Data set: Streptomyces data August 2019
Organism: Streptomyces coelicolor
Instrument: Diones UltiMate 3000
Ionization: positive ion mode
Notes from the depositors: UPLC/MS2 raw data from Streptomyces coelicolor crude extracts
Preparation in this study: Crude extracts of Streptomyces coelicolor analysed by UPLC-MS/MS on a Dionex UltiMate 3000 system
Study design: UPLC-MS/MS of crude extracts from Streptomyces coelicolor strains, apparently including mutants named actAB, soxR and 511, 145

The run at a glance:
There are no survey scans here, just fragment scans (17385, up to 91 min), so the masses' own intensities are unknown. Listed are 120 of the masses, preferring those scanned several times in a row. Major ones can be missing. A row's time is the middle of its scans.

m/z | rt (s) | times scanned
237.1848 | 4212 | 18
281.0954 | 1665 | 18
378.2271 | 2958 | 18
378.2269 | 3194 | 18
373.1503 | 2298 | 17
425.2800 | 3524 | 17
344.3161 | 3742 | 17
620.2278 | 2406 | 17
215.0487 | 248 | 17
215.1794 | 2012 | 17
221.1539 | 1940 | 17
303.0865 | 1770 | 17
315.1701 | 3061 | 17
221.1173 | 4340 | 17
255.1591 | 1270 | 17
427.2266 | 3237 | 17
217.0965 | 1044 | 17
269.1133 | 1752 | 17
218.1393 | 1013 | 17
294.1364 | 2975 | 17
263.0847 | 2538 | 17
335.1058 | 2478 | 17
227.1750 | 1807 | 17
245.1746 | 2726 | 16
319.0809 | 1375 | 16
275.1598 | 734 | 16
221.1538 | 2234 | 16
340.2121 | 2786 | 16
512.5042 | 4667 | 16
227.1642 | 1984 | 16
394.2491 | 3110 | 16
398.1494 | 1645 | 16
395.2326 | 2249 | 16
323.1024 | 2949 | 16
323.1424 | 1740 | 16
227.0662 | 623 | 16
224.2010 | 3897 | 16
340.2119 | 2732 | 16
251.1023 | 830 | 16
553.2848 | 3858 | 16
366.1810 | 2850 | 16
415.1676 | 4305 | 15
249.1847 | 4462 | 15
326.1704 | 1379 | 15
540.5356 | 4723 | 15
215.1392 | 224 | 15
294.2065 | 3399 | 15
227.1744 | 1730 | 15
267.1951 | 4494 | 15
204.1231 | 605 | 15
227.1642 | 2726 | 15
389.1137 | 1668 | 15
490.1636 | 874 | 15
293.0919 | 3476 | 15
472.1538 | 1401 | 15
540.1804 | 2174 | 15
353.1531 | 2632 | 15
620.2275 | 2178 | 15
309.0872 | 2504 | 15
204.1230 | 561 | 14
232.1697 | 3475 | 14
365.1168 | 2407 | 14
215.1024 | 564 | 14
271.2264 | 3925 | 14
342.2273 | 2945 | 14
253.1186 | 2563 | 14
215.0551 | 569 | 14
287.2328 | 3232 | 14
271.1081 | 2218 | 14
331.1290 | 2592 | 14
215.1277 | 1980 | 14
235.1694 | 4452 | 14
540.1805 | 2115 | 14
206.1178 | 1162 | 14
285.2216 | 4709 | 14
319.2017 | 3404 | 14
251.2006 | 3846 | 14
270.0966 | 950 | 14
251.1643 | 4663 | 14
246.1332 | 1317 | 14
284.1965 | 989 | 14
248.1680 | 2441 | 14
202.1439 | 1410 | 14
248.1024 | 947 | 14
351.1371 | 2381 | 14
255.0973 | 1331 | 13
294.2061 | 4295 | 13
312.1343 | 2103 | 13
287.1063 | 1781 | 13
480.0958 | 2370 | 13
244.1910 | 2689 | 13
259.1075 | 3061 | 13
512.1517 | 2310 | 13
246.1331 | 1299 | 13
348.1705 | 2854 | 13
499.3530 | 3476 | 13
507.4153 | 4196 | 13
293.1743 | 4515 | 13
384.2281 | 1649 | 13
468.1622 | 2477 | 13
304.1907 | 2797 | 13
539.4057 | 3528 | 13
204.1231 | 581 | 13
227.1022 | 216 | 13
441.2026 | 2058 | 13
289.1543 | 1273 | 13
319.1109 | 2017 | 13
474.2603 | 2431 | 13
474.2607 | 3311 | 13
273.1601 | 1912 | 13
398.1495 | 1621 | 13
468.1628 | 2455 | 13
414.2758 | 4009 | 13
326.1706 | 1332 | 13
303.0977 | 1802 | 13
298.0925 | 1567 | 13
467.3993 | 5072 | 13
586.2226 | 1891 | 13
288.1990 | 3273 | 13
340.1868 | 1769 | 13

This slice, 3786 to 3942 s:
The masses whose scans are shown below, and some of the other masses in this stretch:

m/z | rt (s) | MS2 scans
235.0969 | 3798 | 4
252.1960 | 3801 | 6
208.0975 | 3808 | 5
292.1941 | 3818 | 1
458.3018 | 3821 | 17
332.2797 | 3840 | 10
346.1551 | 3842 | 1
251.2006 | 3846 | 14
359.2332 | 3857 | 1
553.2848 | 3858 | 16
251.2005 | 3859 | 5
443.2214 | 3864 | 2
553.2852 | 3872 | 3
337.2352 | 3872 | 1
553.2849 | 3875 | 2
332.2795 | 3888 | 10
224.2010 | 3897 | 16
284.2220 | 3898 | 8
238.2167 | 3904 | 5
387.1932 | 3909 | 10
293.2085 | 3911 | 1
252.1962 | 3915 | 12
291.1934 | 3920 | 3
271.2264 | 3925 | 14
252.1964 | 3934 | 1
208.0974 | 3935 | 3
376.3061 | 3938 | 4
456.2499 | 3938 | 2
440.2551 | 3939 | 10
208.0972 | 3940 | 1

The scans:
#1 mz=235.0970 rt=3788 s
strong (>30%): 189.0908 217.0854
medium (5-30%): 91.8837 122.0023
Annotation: Ion C13H15O4+, likely [M+H]+ of C13H14O4; structure open. Estimated probability 0.81.
Peak assignments: 189.0908 = C12H13O2+ (CH2O2 lost); 217.0854 = C13H13O3+ (H2O lost)

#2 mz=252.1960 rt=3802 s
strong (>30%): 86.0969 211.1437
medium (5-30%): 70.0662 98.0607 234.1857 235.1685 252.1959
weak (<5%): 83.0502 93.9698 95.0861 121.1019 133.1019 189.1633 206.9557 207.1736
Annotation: Ion formula C15H26NO2+; adduct and structure open. Some main peaks are unassigned, so the spectrum may be mixed.

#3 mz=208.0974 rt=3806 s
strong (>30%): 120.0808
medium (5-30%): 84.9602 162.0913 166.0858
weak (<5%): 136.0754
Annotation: [M+H]+ of C11H13NO3; best candidate, uncertain: N-acetylphenylalanine, CC(=O)NC(Cc1ccccc1)C(=O)O. Estimated probability 0.61. Likely class: Carboxylic acids and derivatives.
Structure candidates for C11H13NO3 [M+H]+, most likely first: 61% N-acetylphenylalanine, CC(=O)NC(Cc1ccccc1)C(=O)O; 39% none of these
Peak assignments: 120.0808 = C8H10N+ (C3H4O3 lost); 136.0754 = C8H10NO+ (C3H4O2 lost); 162.0913 = C10H12NO+ (CH2O2 lost); 166.0858 = C9H12NO2+ (C2H2O lost)

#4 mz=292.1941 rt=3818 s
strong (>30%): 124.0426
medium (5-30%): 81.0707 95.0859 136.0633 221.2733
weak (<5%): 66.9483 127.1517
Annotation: Small ions: 81.0707 C6H9+. Candidate ion formulas, none certain: C14H30NO3S+ 0.43. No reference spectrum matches.

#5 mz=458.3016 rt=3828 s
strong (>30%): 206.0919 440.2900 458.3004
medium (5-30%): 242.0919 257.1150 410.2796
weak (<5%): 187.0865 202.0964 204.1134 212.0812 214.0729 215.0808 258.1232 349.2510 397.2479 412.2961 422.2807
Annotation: Ion formula C26H40N3O4+; adduct and structure open. Estimated probability 0.98.
Peak assignments: 187.0865 = C11H11N2O+; 202.0964 = C11H12N3O+; 206.0919 = C10H12N3O2+; 212.0812 = C12H10N3O+; 215.0808 = C12H11N2O2+; 242.0919 = C13H12N3O2+; 258.1232 = C14H16N3O2+; 397.2479 = C24H33N2O3+ (C2H7NO lost); 410.2796 = C25H36N3O2+ (CH4O2 lost); 412.2961 = C25H38N3O2+ (CH2O2 lost); 422.2807 = C26H36N3O2+ (2 H2O lost); 440.2900 = C26H38N3O3+ (H2O lost); 458.3004 = C26H40N3O4+ (precursor)

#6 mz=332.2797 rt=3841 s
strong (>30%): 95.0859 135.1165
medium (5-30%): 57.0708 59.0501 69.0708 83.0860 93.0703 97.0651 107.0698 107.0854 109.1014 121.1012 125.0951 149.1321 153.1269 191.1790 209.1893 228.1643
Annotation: Ion C18H38NO4+, likely [M+NH4]+ of C18H34O4; structure open. Estimated probability 0.89.
Structure candidates for C18H34O4 [M+NH4]+, most likely first: 15% CC(C)CC(C)(C#CC(C)(CC(C)C)OCCO)OCCO; 85% none of these
Peak assignments: 57.0708 = C4H9+; 59.0501 = C3H7O+; 69.0708 = C5H9+; 83.0860 = C6H11+; 93.0703 = C7H9+; 95.0859 = C7H11+; 97.0651 = C6H9O+; 107.0698 = C4H11O3+; 107.0854 = C8H11+; 109.1014 = C8H13+; 121.1012 = C9H13+; 125.0951 = C8H13O+; 135.1165 = C10H15+; 149.1321 = C11H17+; 153.1269 = C10H17O+

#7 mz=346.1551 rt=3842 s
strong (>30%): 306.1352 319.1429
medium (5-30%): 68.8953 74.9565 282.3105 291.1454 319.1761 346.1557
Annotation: Ion C21H20N3O2+, likely [M+H]+ of C21H19N3O2; structure open. Estimated probability 0.86.
Peak assignments: 319.1429 = C20H19N2O2+ (HCN lost); 346.1557 = C21H20N3O2+ (precursor)

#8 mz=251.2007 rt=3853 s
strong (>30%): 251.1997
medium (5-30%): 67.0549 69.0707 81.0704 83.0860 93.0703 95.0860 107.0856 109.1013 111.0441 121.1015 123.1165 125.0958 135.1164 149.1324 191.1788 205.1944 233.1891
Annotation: Ion C16H27O2+, likely [M+H]+ of C16H26O2; structure open. Estimated probability 0.90.
Structure candidates for C16H26O2 [M+H]+, most likely first: 11% Sclareolide, CC1(C)CCCC2(C)C1CCC1(C)OC(=O)CC12; 89% none of these
Peak assignments: 67.0549 = C5H7+ (C11H20O2 lost); 69.0707 = C5H9+ (C11H18O2 lost); 81.0704 = C6H9+ (C10H18O2 lost); 83.0860 = C6H11+ (C10H16O2 lost); 93.0703 = C7H9+ (C9H18O2 lost); 95.0860 = C7H11+ (C9H16O2 lost); 107.0856 = C8H11+ (C8H16O2 lost); 109.1013 = C8H13+ (C8H14O2 lost); 111.0441 = C6H7O2+ (C10H20 lost); 121.1015 = C9H13+ (C7H14O2 lost); 123.1165 = C9H15+ (C7H12O2 lost); 125.0958 = C8H13O+ (C8H14O lost); 135.1164 = C10H15+ (C6H12O2 lost); 149.1324 = C11H17+ (C5H10O2 lost); 191.1788 = C14H23+ (C2H4O2 lost); 205.1944 = C15H25+ (CH2O2 lost); 233.1891 = C16H25O+ (H2O lost); 251.1997 = C16H27O2+ (precursor)

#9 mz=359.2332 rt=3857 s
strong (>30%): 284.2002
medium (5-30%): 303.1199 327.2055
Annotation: Ion formula probably C21H31N2O3+. Estimated probability 0.61.
Peak assignments: 284.2002 = C19H26NO+ (C2H5NO2 lost); 327.2055 = C20H27N2O2+ (CH4O lost)

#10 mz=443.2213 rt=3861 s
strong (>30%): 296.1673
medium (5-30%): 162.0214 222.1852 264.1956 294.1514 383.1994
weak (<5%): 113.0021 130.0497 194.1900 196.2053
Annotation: Candidate ion formulas, none certain: C21H35N2O6S+ 0.13. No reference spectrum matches.

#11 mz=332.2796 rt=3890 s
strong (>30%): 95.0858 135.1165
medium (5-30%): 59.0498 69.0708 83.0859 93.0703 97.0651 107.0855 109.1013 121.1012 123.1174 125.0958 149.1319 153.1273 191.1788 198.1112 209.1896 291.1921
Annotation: Ion C18H38NO4+, likely [M+NH4]+ of C18H34O4; structure open. Estimated probability 0.87.
Structure candidates for C18H34O4 [M+NH4]+, most likely first: 15% CC(C)CC(C)(C#CC(C)(CC(C)C)OCCO)OCCO; 85% none of these
Peak assignments: 59.0498 = C3H7O+; 69.0708 = C5H9+; 83.0859 = C6H11+; 93.0703 = C7H9+; 95.0858 = C7H11+; 97.0651 = C6H9O+; 107.0855 = C8H11+; 109.1013 = C8H13+; 121.1012 = C9H13+; 123.1174 = C9H15+; 125.0958 = C8H13O+; 135.1165 = C10H15+; 149.1319 = C11H17+; 153.1273 = C10H17O+

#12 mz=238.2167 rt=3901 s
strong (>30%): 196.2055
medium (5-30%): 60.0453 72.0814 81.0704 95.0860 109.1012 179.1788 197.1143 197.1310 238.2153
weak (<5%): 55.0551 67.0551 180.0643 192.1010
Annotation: Ion C15H28NO+, likely [M+H]+ of C15H27NO; structure open. Estimated probability 0.76.
Structure candidates for C15H27NO [M+H]+, most likely first: 30% N-[(2E,4E)-trideca-2,4-dienyl]acetamide, CCCCCCCCC=CC=CCNC(C)=O; 70% none of these
Peak assignments: 60.0453 = C2H6NO+ (C13H22 lost); 72.0814 = C4H10N+ (C11H18O lost); 81.0704 = C6H9+ (C9H19NO lost); 95.0860 = C7H11+ (C8H17NO lost); 109.1012 = C8H13+ (C7H15NO lost); 179.1788 = C13H23+ (C2H5NO lost); 196.2055 = C13H26N+ (C2H2O lost); 238.2153 = C15H28NO+ (precursor)

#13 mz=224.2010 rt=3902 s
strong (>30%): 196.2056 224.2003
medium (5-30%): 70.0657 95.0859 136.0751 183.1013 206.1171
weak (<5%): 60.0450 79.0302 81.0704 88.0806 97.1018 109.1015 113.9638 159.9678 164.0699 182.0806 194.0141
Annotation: Ion formula C14H26NO+; adduct and structure open. Estimated probability 0.98.
Peak assignments: 60.0450 = C2H6NO+ (C12H20 lost); 70.0657 = C4H8N+ (C10H18O lost); 81.0704 = C6H9+ (C8H17NO lost); 95.0859 = C7H11+ (C7H15NO lost); 97.1018 = C7H13+ (C7H13NO lost); 109.1015 = C8H13+ (C6H13NO lost); 196.2056 = C13H26N+ (CO lost); 224.2003 = C14H26NO+ (precursor)

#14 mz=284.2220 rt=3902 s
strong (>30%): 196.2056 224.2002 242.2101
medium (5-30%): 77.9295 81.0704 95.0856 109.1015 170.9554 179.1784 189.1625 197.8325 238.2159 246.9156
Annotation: Ion formula C16H30NO3+; adduct and structure open. Estimated probability 0.99.
Peak assignments: 81.0704 = C6H9+; 95.0856 = C7H11+ (C9H19NO3 lost); 109.1015 = C8H13+ (C8H17NO3 lost); 179.1784 = C13H23+ (C3H7NO3 lost); 189.1625 = C14H21+; 196.2056 = C13H26N+ (C3H4O3 lost); 224.2002 = C14H26NO+ (C2H4O2 lost); 238.2159 = C15H28NO+ (CH2O2 lost); 242.2101 = C14H28NO2+ (C2H2O lost)

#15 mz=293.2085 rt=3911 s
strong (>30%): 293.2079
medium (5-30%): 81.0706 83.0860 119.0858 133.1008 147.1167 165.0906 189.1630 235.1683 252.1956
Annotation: Ion formula C16H30NaO3+; adduct and structure open. Another ion of the same compound would help confirm this. Estimated probability 0.93.
Peak assignments: 81.0706 = C6H9+; 83.0860 = C6H11+; 119.0858 = C9H11+; 133.1008 = C10H13+; 147.1167 = C11H15+; 189.1630 = C14H21+; 293.2079 = C16H30NaO3+ (precursor)

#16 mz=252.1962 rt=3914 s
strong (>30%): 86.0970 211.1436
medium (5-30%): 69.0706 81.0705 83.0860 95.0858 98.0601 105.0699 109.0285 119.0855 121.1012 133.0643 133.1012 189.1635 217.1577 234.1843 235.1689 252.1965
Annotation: Ion formula C15H26NO2+; adduct and structure open. Estimated probability 0.99.
Peak assignments: 69.0706 = C5H9+ (C10H17NO2 lost); 81.0705 = C6H9+ (C9H17NO2 lost); 83.0860 = C6H11+ (C9H15NO2 lost); 86.0970 = C5H12N+ (C10H14O2 lost); 95.0858 = C7H11+ (C8H15NO2 lost); 98.0601 = C5H8NO+ (C10H18O lost); 105.0699 = C8H9+ (C7H17NO2 lost); 109.0285 = C6H5O2+ (C9H21N lost); 119.0855 = C9H11+ (C6H15NO2 lost); 121.1012 = C9H13+ (C6H13NO2 lost); 133.0643 = C9H9O+; 133.1012 = C10H13+ (C5H13NO2 lost); 189.1635 = C14H21+ (CH5NO2 lost); 217.1577 = C15H21O+ (H2O + NH3 lost); 234.1843 = C15H24NO+ (H2O lost); 235.1689 = C15H23O2+ (NH3 lost); 252.1965 = C15H26NO2+ (precursor)

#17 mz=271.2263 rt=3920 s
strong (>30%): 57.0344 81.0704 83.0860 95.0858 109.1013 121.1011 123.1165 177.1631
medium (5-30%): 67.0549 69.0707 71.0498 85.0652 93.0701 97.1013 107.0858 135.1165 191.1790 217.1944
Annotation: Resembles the [M+H]+ spectrum of FA 18:2;O (m/z 297.2424); the precursor differs by -C2H2. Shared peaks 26, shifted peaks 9. That gives C16H30O3 ([M+H]+). Probably C2H2 fewer; the site is not known. The link is tentative.
Peak assignments: 57.0344 = C3H5O+; 67.0549 = C5H7+; 69.0707 = C5H9+; 71.0498 = C4H7O+; 81.0704 = C6H9+ (C10H22O3 lost); 83.0860 = C6H11+ (C10H20O3 lost); 85.0652 = C5H9O+ (C11H22O2 lost); 93.0701 = C7H9+; 95.0858 = C7H11+ (C9H20O3 lost); 97.1013 = C7H13+ (C9H18O3 lost); 107.0858 = C8H11+; 109.1013 = C8H13+ (C8H18O3 lost); 121.1011 = C9H13+; 123.1165 = C9H15+ (C7H16O3 lost); 135.1165 = C10H15+; 217.1944 = C16H25+ (3 H2O lost)

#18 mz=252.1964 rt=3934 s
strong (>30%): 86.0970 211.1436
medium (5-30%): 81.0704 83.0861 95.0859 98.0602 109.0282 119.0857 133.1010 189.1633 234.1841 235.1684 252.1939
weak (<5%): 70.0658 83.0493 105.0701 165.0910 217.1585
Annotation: Ion formula C15H26NO2+; adduct and structure open. Some main peaks are unassigned, so the spectrum may be mixed.

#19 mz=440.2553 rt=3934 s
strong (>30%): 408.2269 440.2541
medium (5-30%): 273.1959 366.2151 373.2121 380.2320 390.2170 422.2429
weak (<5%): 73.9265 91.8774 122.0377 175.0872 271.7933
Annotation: Ion formula probably C25H34N3O4+. This scan alone may not settle the call. Estimated probability 0.89.
Structure candidates for C25H33N3O4 [M+H]+, most likely first: 22% Rubrumazine A, C=CC(C)(C)c1[nH]c2c(CC(O)C(C)(C)OC)cccc2c1C=C1NC(=O)C(C)NC1=O; 12% Rubrumline B, C=CC(C)(C)c1[nH]c2ccc(CC(O)C(C)(C)OC)cc2c1C=C1NC(=O)C(C)NC1=O; 3% COC1(CNC(=O)C(=O)Nc2ccc(C)c(N3CCCC3=O)c2)C2CC3CC(C2)CC1C3; 63% none of these
Peak assignments: 175.0872 = C10H11N2O+; 273.1959 = C17H25N2O+ (C8H9NO3 lost); 366.2151 = C22H28N3O2+ (C3H6O2 lost); 373.2121 = C21H29N2O4+ (C4H5N lost); 380.2320 = C23H30N3O2+ (C2H4O2 lost); 390.2170 = C24H28N3O2+; 408.2269 = C24H30N3O3+ (CH4O lost); 422.2429 = C25H32N3O3+ (H2O lost); 440.2541 = C25H34N3O4+ (precursor)

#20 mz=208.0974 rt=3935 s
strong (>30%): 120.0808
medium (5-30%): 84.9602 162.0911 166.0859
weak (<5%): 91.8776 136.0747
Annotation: [M+H]+ of C11H13NO3; best candidate, uncertain: N-acetylphenylalanine, CC(=O)NC(Cc1ccccc1)C(=O)O. Estimated probability 0.61.
Structure candidates for C11H13NO3 [M+H]+, most likely first: 61% N-acetylphenylalanine, CC(=O)NC(Cc1ccccc1)C(=O)O; 39% none of these
Peak assignments: 120.0808 = C8H10N+ (C3H4O3 lost); 162.0911 = C10H12NO+ (CH2O2 lost); 166.0859 = C9H12NO2+ (C2H2O lost)

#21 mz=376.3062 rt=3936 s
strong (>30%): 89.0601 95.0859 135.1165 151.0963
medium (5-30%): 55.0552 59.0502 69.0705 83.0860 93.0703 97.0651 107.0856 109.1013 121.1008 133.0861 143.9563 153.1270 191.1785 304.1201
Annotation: Ion C20H42NO5+, likely [M+NH4]+ of C20H38O5; structure open. Estimated probability 0.84.
Peak assignments: 55.0552 = C4H7+; 59.0502 = C3H7O+; 69.0705 = C5H9+; 83.0860 = C6H11+; 93.0703 = C7H9+; 95.0859 = C7H11+; 97.0651 = C6H9O+; 107.0856 = C8H11+; 109.1013 = C8H13+; 121.1008 = C9H13+; 135.1165 = C10H15+; 151.0963 = C6H15O4+; 153.1270 = C10H17O+; 191.1785 = C14H23+

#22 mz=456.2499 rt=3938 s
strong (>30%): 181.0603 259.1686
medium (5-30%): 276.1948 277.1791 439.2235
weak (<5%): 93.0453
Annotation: Ion formula C25H34N3O5+; adduct and structure open. Estimated probability 1.00.
Peak assignments: 93.0453 = C5H5N2+; 181.0603 = C8H9N2O3+; 259.1686 = C17H23O2+ (C8H11N3O3 lost); 276.1948 = C17H26NO2+ (C8H8N2O3 lost); 277.1791 = C17H25O3+ (C8H9N3O2 lost); 439.2235 = C25H31N2O5+ (NH3 lost)

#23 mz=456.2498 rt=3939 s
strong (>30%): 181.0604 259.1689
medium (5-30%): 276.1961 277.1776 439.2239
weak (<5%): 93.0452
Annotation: Ion formula C25H34N3O5+; adduct and structure open. Estimated probability 1.00.
Peak assignments: 93.0452 = C5H5N2+; 181.0604 = C8H9N2O3+; 259.1689 = C17H23O2+ (C8H11N3O3 lost); 276.1961 = C17H26NO2+ (C8H8N2O3 lost); 439.2239 = C25H31N2O5+ (NH3 lost)

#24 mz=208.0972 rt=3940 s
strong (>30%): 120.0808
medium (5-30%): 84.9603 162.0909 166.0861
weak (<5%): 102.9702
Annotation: N-acetylphenylalanine, C11H13NO3, [M+H]+, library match (level 2). SMILES CC(=O)NC(Cc1ccccc1)C(=O)O.
Peak assignments: 120.0808 = C8H10N+ phenylalanine immonium; 162.0909 = C10H12NO+ (CH2O2 lost); 166.0861 = C9H12NO2+ (C2H2O lost)

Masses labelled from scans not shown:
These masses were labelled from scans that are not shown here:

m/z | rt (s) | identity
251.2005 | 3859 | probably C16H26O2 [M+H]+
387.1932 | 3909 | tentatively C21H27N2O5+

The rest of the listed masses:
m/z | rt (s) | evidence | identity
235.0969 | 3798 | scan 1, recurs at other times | probably C13H14O4 [M+H]+ (perhaps background, or a peak's tail)
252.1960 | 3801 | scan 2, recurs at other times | probably C15H26NO2+ (the spectrum may be mixed) (perhaps background, or a peak's tail)
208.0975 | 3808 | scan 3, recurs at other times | tentatively N-acetylphenylalanine, C11H13NO3 [M+H]+ (perhaps background, or a peak's tail)
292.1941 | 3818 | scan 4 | unassigned
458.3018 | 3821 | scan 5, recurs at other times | C26H40N3O4+ (perhaps background, or a peak's tail)
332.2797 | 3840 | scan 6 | probably C18H34O4 [M+NH4]+
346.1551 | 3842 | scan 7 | probably C21H19N3O2 [M+H]+
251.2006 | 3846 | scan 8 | probably C16H26O2 [M+H]+
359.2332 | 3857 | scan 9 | tentatively C21H31N2O3+
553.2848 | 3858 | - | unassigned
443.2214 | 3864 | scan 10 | unassigned
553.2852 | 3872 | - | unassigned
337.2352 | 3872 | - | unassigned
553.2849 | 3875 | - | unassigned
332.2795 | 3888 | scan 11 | probably C18H34O4 [M+NH4]+
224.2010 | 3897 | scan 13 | C14H26NO+
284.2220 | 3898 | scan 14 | C16H30NO3+
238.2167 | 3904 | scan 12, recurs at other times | probably C15H27NO [M+H]+ (perhaps background, or a peak's tail)
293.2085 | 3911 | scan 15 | probably C16H30NaO3+
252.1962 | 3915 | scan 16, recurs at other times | C15H26NO2+ (perhaps background, or a peak's tail)
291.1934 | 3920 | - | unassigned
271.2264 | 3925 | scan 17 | probably C16H30O3 [M+H]+
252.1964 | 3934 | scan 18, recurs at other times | probably C15H26NO2+ (the spectrum may be mixed) (perhaps background, or a peak's tail)
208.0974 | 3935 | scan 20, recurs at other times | tentatively N-acetylphenylalanine, C11H13NO3 [M+H]+ (perhaps background, or a peak's tail)
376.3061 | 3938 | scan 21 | probably C20H38O5 [M+NH4]+
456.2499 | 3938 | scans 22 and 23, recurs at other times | C25H34N3O5+ (perhaps background, or a peak's tail)
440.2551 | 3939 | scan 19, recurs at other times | tentatively C25H34N3O4+ (perhaps background, or a peak's tail)
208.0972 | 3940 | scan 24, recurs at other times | putatively N-acetylphenylalanine, C11H13NO3 [M+H]+ (perhaps background, or a peak's tail)